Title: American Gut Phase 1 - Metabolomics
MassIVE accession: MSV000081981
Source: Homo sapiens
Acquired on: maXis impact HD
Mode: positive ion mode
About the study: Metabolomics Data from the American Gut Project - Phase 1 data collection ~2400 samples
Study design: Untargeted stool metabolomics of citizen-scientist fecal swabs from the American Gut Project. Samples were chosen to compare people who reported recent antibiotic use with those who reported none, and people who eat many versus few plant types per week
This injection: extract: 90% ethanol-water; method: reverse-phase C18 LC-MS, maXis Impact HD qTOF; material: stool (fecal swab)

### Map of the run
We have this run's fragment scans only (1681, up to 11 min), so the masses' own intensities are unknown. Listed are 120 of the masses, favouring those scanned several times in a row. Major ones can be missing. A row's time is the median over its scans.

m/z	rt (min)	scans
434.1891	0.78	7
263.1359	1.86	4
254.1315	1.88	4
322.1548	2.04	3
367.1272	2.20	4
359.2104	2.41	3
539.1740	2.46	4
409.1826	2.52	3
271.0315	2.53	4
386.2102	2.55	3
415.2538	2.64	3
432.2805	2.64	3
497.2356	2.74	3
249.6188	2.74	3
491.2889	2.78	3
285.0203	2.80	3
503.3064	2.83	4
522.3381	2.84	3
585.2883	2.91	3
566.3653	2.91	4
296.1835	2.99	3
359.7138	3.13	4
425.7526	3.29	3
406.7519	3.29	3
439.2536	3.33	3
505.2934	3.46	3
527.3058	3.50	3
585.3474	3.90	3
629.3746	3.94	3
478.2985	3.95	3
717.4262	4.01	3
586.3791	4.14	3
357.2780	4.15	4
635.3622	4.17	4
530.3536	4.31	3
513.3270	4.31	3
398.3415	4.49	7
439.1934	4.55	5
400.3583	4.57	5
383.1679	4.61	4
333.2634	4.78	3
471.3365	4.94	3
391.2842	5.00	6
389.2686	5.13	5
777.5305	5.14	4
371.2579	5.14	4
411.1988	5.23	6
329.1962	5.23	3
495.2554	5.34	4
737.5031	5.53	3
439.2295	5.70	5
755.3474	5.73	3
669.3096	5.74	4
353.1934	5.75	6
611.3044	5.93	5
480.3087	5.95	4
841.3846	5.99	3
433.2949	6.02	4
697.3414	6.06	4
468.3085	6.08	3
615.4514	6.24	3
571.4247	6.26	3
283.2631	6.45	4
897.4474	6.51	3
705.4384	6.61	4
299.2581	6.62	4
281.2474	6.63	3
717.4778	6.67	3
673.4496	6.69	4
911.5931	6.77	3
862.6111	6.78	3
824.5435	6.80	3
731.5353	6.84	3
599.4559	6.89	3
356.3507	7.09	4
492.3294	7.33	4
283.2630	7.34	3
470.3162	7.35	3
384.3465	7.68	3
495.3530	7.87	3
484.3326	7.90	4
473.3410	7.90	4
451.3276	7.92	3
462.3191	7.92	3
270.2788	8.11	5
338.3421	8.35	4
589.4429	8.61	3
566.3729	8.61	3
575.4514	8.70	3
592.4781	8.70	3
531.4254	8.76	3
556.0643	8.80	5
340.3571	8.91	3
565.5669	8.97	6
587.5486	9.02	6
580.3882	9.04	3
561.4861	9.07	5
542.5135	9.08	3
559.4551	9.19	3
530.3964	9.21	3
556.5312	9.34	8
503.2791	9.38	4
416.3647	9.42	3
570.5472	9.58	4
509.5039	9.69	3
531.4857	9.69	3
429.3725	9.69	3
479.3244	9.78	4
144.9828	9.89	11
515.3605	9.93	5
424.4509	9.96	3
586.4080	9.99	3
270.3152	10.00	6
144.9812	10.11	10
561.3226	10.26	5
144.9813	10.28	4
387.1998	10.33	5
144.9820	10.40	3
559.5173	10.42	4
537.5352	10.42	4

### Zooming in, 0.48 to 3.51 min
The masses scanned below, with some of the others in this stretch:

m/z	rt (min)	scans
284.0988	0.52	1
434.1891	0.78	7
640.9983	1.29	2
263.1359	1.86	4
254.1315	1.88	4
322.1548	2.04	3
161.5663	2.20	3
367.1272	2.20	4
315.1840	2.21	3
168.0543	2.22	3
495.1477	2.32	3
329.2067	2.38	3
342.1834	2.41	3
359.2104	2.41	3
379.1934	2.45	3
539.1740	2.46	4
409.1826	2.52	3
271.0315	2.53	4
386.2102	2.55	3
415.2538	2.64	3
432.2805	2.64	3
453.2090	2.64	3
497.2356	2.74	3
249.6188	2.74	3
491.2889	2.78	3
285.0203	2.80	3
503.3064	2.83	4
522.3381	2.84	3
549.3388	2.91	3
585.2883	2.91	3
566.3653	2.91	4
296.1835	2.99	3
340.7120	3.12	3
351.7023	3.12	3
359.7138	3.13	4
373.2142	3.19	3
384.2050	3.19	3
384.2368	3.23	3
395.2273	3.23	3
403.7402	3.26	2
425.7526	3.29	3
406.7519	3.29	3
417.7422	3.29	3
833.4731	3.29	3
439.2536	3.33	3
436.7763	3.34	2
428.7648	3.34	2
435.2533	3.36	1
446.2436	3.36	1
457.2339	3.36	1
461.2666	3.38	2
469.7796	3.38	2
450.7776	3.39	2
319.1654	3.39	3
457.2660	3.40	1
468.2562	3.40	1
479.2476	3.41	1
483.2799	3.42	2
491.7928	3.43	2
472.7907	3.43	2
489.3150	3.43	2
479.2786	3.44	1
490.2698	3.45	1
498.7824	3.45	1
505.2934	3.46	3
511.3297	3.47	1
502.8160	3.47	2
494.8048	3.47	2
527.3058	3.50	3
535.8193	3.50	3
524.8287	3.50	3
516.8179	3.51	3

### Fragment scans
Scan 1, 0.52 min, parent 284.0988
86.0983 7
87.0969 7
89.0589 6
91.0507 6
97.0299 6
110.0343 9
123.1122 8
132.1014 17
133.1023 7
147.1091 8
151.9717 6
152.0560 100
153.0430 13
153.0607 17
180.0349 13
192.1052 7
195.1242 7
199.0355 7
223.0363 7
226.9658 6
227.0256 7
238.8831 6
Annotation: Likely formula C10H13N5O5 ([M+H]+, ion C10H14N5O5+). Confidence 0.90.
Candidates for C10H13N5O5 [M+H]+, with the chance of each:
- Guanosine, Nc1nc2c(ncn2C2OC(CO)C(O)C2O)c(=O)[nH]1, p=11%
- something else, p=89%

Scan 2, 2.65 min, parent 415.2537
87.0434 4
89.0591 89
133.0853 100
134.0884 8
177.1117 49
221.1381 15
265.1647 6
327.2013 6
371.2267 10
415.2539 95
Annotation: Ion formula C18H39O10+; adduct and structure open. Confidence 0.99.

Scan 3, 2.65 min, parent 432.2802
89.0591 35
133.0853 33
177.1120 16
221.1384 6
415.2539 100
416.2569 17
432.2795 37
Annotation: Losses from the precursor: NH3 to 415.2539. Peaks explained: 415.2539 C18H39O10+, 133.0853 C6H13O3+, 89.0591 C4H9O2+. Likely Nonaethylene glycol, OCCOCCOCCOCCOCCOCCOCCOCCOCCO (C18H38O10, [M+NH4]+). Confidence 0.87.
Candidates for C18H38O10 [M+NH4]+, with the chance of each:
- Nonaethylene glycol, OCCOCCOCCOCCOCCOCCOCCOCCOCCO, p=87%
- something else, p=13%

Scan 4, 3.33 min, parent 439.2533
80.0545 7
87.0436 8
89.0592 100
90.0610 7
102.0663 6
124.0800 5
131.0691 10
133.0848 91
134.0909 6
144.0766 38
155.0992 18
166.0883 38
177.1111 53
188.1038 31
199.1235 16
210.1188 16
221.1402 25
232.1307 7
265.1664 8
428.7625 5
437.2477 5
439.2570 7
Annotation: Ion formula probably C20H39O10+. This ion alone may not settle the call. Confidence 0.73.

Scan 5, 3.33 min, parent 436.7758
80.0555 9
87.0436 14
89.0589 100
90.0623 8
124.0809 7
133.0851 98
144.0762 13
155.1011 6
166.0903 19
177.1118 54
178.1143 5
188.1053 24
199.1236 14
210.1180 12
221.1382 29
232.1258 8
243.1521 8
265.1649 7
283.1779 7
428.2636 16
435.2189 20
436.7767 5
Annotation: Low-mass fragments fit 89.0589 C4H9O2+, 87.0436 C4H7O2+. Often a marker: 89.0589 (polyethylene glycol unit); isomers are possible. No confident formula. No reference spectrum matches.

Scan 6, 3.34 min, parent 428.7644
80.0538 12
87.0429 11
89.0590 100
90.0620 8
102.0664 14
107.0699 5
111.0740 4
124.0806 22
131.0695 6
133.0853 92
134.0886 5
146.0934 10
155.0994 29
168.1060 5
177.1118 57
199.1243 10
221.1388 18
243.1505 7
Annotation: Low-mass fragments fit 89.0590 C4H9O2+, 87.0429 C4H7O2+. Often a marker: 89.0590 (polyethylene glycol unit); isomers are possible. No confident formula. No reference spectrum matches.

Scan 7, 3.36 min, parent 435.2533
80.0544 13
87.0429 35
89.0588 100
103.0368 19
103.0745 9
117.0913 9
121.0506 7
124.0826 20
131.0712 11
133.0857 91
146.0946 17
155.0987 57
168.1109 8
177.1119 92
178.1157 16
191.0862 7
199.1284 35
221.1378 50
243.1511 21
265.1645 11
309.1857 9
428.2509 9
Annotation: Low-mass fragments fit 133.0857 C6H13O3+, 117.0913 C6H13O2+, 89.0588 C4H9O2+, 87.0429 C4H7O2+. Often a marker: 133.0857 (polyethylene glycol unit), 89.0588 (polyethylene glycol unit); isomers are possible. No confident formula. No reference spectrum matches.

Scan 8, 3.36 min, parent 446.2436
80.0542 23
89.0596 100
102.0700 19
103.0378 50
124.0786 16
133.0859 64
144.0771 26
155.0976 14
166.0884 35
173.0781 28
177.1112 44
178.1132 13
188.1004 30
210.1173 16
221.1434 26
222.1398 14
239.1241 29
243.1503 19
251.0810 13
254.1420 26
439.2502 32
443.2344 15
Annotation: Likely magnesium adduct ion: MgC14H38N4O10+. Confidence 0.69.

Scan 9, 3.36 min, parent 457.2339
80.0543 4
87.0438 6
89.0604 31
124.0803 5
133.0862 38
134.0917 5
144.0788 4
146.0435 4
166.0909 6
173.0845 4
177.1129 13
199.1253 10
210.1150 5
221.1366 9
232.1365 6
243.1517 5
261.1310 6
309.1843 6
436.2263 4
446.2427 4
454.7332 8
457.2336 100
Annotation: Low-mass fragments fit 133.0862 C6H13O3+, 89.0604 C4H9O2+, 87.0438 C4H7O2+. Often a marker: 133.0862 (polyethylene glycol unit), 89.0604 (polyethylene glycol unit); isomers are possible. No confident formula. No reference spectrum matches.

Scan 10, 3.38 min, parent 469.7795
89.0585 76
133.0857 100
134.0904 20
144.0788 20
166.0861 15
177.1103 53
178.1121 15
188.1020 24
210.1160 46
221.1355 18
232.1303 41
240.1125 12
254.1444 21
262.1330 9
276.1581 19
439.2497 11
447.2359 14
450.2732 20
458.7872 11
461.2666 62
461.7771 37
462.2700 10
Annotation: Low-mass fragments fit 133.0857 C6H13O3+, 89.0585 C4H9O2+. Often a marker: 133.0857 (polyethylene glycol unit), 89.0585 (polyethylene glycol unit); isomers are possible. No confident formula. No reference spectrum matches.

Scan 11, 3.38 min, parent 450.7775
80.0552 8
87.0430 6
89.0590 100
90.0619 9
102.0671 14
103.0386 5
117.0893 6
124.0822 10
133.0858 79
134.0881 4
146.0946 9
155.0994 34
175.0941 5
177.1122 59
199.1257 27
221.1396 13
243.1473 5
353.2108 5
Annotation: Low-mass fragments fit 133.0858 C6H13O3+, 89.0590 C4H9O2+, 87.0430 C4H7O2+. Often a marker: 133.0858 (polyethylene glycol unit), 89.0590 (polyethylene glycol unit); isomers are possible. No confident formula. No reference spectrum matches.

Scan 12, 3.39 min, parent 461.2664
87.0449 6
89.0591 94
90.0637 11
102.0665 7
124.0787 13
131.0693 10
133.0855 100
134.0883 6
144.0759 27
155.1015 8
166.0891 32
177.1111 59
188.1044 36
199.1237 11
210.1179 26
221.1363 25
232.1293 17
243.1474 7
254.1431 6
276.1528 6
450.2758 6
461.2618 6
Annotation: Low-mass fragments fit 144.0759 C5H10N3O2+, 89.0591 C4H9O2+. Often a marker: 89.0591 (polyethylene glycol unit); isomers are possible. No confident formula. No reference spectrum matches.

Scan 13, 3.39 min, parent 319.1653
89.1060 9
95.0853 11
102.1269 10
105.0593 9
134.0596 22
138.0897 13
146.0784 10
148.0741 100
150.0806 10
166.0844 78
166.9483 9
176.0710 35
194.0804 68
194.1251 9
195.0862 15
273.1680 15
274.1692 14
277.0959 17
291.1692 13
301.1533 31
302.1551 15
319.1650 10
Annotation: Losses from the precursor: H2O to 301.1533, CO to 291.1692. Peaks explained: 301.1533 C17H21N2O3+, 291.1692 C16H23N2O3+, 194.0804 C10H12NO3+, 176.0710 C10H10NO2+, 134.0596 C8H8NO+, 95.0853 C7H11+. Likely formula C17H22N2O4 ([M+H]+, ion C17H23N2O4+).

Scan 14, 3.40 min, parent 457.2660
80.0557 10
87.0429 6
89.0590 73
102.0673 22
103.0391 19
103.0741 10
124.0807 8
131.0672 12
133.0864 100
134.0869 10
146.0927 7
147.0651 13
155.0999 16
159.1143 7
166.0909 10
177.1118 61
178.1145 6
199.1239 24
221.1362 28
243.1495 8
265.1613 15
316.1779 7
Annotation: Ion formula C20H41O11+; adduct and structure open. A better scan would help confirm this. Confidence 0.92.

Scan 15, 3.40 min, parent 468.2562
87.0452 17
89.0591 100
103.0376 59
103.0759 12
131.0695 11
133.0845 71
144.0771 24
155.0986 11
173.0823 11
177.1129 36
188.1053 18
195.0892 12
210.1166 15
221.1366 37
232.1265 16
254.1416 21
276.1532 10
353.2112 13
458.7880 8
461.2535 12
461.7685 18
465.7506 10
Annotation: Low-mass fragments fit 103.0759 C5H11O2+, 89.0591 C4H9O2+. Often a marker: 89.0591 (polyethylene glycol unit); isomers are possible. No confident formula. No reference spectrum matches.

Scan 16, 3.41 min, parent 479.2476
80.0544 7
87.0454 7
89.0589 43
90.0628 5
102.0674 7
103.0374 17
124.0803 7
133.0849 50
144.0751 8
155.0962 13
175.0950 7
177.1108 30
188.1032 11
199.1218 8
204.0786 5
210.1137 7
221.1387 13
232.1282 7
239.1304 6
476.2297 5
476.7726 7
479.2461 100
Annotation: Ion formula probably C20H40NaO11+. This ion alone may not settle the call. Confidence 0.87.

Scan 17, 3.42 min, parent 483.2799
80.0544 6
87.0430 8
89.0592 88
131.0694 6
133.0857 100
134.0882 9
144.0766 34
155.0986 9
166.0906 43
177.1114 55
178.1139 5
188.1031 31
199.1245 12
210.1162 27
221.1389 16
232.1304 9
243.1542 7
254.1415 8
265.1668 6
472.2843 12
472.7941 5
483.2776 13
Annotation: Low-mass fragments fit 89.0592 C4H9O2+, 87.0430 C4H7O2+. Often a marker: 89.0592 (polyethylene glycol unit); isomers are possible. No confident formula. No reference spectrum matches.

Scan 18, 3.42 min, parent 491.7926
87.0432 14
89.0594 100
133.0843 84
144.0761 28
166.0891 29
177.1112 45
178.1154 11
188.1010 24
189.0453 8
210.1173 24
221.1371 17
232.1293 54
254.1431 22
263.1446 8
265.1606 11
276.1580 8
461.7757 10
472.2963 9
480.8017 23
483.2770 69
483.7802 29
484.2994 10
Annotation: Low-mass fragments fit 144.0761 C5H10N3O2+, 89.0594 C4H9O2+, 87.0432 C4H7O2+. Often a marker: 89.0594 (polyethylene glycol unit); isomers are possible. No confident formula. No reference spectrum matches.

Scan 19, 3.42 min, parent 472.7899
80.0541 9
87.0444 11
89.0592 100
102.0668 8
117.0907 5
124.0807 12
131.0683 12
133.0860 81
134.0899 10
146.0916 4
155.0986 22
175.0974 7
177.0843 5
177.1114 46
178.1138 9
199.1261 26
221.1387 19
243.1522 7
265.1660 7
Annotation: Low-mass fragments fit 133.0860 C6H13O3+, 89.0592 C4H9O2+, 87.0444 C4H7O2+. Often a marker: 133.0860 (polyethylene glycol unit), 89.0592 (polyethylene glycol unit); isomers are possible. No confident formula. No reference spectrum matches.

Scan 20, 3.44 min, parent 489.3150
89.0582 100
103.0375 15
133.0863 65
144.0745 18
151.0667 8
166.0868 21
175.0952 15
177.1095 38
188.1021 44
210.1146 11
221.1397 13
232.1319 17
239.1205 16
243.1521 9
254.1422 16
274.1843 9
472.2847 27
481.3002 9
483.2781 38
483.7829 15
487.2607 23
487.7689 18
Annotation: Low-mass fragments fit 166.0868 C9H12NO2+, 133.0863 C6H13O3+. Often a marker: 133.0863 (polyethylene glycol unit); isomers are possible. No confident formula. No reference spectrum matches.

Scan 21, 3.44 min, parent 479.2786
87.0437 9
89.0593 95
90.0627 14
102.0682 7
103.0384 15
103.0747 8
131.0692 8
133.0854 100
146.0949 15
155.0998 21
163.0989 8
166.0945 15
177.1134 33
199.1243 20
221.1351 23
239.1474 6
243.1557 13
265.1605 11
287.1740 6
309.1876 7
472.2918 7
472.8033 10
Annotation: Low-mass fragments fit 103.0384 C4H7O3+, 89.0593 C4H9O2+, 87.0437 C4H7O2+. Often a marker: 89.0593 (polyethylene glycol unit); isomers are possible. No confident formula. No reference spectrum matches.

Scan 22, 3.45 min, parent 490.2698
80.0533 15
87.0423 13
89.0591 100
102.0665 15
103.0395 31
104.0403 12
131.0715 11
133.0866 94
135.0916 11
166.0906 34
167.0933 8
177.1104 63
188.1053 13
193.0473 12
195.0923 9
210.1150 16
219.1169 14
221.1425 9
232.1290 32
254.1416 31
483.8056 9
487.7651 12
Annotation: Low-mass fragments fit 103.0395 C4H7O3+, 89.0591 C4H9O2+. Often a marker: 89.0591 (polyethylene glycol unit); isomers are possible. No confident formula. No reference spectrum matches.

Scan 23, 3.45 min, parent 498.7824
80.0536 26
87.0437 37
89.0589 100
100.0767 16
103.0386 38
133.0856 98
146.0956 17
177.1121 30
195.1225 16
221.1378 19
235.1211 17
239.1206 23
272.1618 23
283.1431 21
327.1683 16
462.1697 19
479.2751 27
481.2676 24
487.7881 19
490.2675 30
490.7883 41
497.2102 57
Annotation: Low-mass fragments fit 146.0956 C10H12N+, 103.0386 C4H7O3+, 89.0589 C4H9O2+, 87.0437 C4H7O2+. Often a marker: 89.0589 (polyethylene glycol unit); isomers are possible. No confident formula. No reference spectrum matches.

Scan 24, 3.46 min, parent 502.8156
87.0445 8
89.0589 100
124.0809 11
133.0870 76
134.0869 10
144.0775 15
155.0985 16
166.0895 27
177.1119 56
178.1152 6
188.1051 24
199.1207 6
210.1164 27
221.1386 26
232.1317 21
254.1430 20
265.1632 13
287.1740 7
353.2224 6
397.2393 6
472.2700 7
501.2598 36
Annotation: Low-mass fragments fit 89.0589 C4H9O2+, 87.0445 C4H7O2+. Often a marker: 89.0589 (polyethylene glycol unit); isomers are possible. No confident formula. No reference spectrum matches.

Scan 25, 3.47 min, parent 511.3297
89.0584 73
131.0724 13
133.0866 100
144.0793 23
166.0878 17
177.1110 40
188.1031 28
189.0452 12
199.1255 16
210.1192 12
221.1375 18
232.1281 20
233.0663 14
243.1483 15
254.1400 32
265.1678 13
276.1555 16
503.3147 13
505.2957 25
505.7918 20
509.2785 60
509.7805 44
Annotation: Ion formula probably C28H47O8+. A better scan would help confirm this. Much of the strong signal is not assigned to this ion.

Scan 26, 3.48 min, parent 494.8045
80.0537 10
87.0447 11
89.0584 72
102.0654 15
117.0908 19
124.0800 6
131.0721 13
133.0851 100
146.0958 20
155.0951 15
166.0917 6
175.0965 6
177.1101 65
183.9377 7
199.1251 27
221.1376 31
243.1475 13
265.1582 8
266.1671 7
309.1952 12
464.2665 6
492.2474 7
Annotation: Low-mass fragments fit 146.0958 C10H12N+, 102.0654 C3H8N3O+, 89.0584 C4H9O2+, 87.0447 C4H7O2+. Often a marker: 89.0584 (polyethylene glycol unit); isomers are possible. No confident formula. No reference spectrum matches.

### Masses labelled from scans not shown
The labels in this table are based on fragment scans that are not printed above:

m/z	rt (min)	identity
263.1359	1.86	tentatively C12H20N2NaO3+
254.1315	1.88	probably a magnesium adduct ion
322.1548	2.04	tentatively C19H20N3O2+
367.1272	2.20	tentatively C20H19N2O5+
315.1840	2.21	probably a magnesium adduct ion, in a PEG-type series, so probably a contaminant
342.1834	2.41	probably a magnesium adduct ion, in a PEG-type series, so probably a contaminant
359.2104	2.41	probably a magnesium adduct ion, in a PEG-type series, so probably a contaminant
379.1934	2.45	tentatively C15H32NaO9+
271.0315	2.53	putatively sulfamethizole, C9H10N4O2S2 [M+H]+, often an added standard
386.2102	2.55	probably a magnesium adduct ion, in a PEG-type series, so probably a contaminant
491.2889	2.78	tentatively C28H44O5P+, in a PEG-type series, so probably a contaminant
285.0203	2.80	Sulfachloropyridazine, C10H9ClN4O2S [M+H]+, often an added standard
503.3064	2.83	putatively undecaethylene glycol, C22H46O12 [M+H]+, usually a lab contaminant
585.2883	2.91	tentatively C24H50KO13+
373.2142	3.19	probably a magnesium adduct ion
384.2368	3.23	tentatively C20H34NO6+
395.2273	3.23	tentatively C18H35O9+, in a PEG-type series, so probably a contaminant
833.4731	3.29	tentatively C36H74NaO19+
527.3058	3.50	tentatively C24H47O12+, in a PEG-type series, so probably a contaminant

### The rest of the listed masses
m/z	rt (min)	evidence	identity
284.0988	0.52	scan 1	probably C10H13N5O5 [M+H]+
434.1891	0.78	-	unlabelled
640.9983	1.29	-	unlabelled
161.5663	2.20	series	probably a PEG-type polymer or detergent, in a series 44.026 Da apart in neutral mass
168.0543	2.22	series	probably a PEG-type polymer or detergent, in a series 44.026 Da apart in neutral mass
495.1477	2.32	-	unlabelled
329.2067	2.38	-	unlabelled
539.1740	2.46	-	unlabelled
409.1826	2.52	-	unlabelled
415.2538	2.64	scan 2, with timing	probably [M+H]+ of the molecule that gives 432.2805 (likely Nonaethylene glycol), usually a lab contaminant
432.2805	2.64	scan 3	likely Nonaethylene glycol, C18H38O10 [M+NH4]+, usually a lab contaminant
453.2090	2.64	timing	probably [M+K]+ of the molecule that gives 432.2805 (likely Nonaethylene glycol), usually a lab contaminant
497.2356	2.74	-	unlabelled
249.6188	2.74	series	probably a PEG-type polymer or detergent, in a series 44.026 Da apart in neutral mass
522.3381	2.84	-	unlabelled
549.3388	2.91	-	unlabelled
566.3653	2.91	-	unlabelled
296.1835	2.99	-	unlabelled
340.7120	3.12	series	probably a PEG-type polymer or detergent, in a series 44.026 Da apart in neutral mass
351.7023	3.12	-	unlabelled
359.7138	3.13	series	probably a PEG-type polymer or detergent, in a series 44.026 Da apart in neutral mass
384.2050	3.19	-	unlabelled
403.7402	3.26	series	probably a PEG-type polymer or detergent, in a series 44.026 Da apart in neutral mass
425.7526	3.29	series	probably a PEG-type polymer or detergent, in a series 44.026 Da apart in neutral mass
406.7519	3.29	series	probably a PEG-type polymer or detergent, in a series 44.026 Da apart in neutral mass
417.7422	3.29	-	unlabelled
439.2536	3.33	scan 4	tentatively C20H39O10+, in a PEG-type series, so probably a contaminant
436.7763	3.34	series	probably a PEG-type polymer or detergent, in a series 44.026 Da apart in neutral mass
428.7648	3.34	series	probably a PEG-type polymer or detergent, in a series 44.026 Da apart in neutral mass
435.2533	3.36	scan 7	unlabelled
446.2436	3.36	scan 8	probably a magnesium adduct ion, in a PEG-type series, so probably a contaminant
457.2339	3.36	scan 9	unlabelled
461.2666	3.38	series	probably a PEG-type polymer or detergent, in a series 44.026 Da apart in neutral mass
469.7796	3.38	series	probably a PEG-type polymer or detergent, in a series 44.026 Da apart in neutral mass
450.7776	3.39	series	probably a PEG-type polymer or detergent, in a series 44.026 Da apart in neutral mass
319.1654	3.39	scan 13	probably C17H22N2O4 [M+H]+
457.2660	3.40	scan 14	probably C20H41O11+
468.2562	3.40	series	probably a PEG-type polymer or detergent, in a series 44.026 Da apart in neutral mass
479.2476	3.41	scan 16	tentatively C20H40NaO11+
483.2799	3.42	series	probably a PEG-type polymer or detergent, in a series 44.026 Da apart in neutral mass
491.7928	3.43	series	probably a PEG-type polymer or detergent, in a series 44.026 Da apart in neutral mass
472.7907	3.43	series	probably a PEG-type polymer or detergent, in a series 44.026 Da apart in neutral mass
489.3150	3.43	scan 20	unlabelled
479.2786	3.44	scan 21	unlabelled
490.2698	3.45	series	probably a PEG-type polymer or detergent, in a series 44.026 Da apart in neutral mass
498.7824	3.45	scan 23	unlabelled
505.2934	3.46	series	probably a PEG-type polymer or detergent, in a series 44.026 Da apart in neutral mass
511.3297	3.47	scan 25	tentatively C28H47O8+ (the spectrum may be mixed)
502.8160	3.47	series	probably a PEG-type polymer or detergent, in a series 44.026 Da apart in neutral mass
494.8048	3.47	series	probably a PEG-type polymer or detergent, in a series 44.026 Da apart in neutral mass
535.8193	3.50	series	probably a PEG-type polymer or detergent, in a series 44.026 Da apart in neutral mass
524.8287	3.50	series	probably a PEG-type polymer or detergent, in a series 44.026 Da apart in neutral mass
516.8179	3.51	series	probably a PEG-type polymer or detergent, in a series 44.026 Da apart in neutral mass

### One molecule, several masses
- At 2.64 min, 3 masses probably come from one molecule, likely Nonaethylene glycol (C18H38O10), usually a lab contaminant: 432.2805 [M+NH4]+, 415.2538 [M+H]+ and 453.2090 [M+K]+.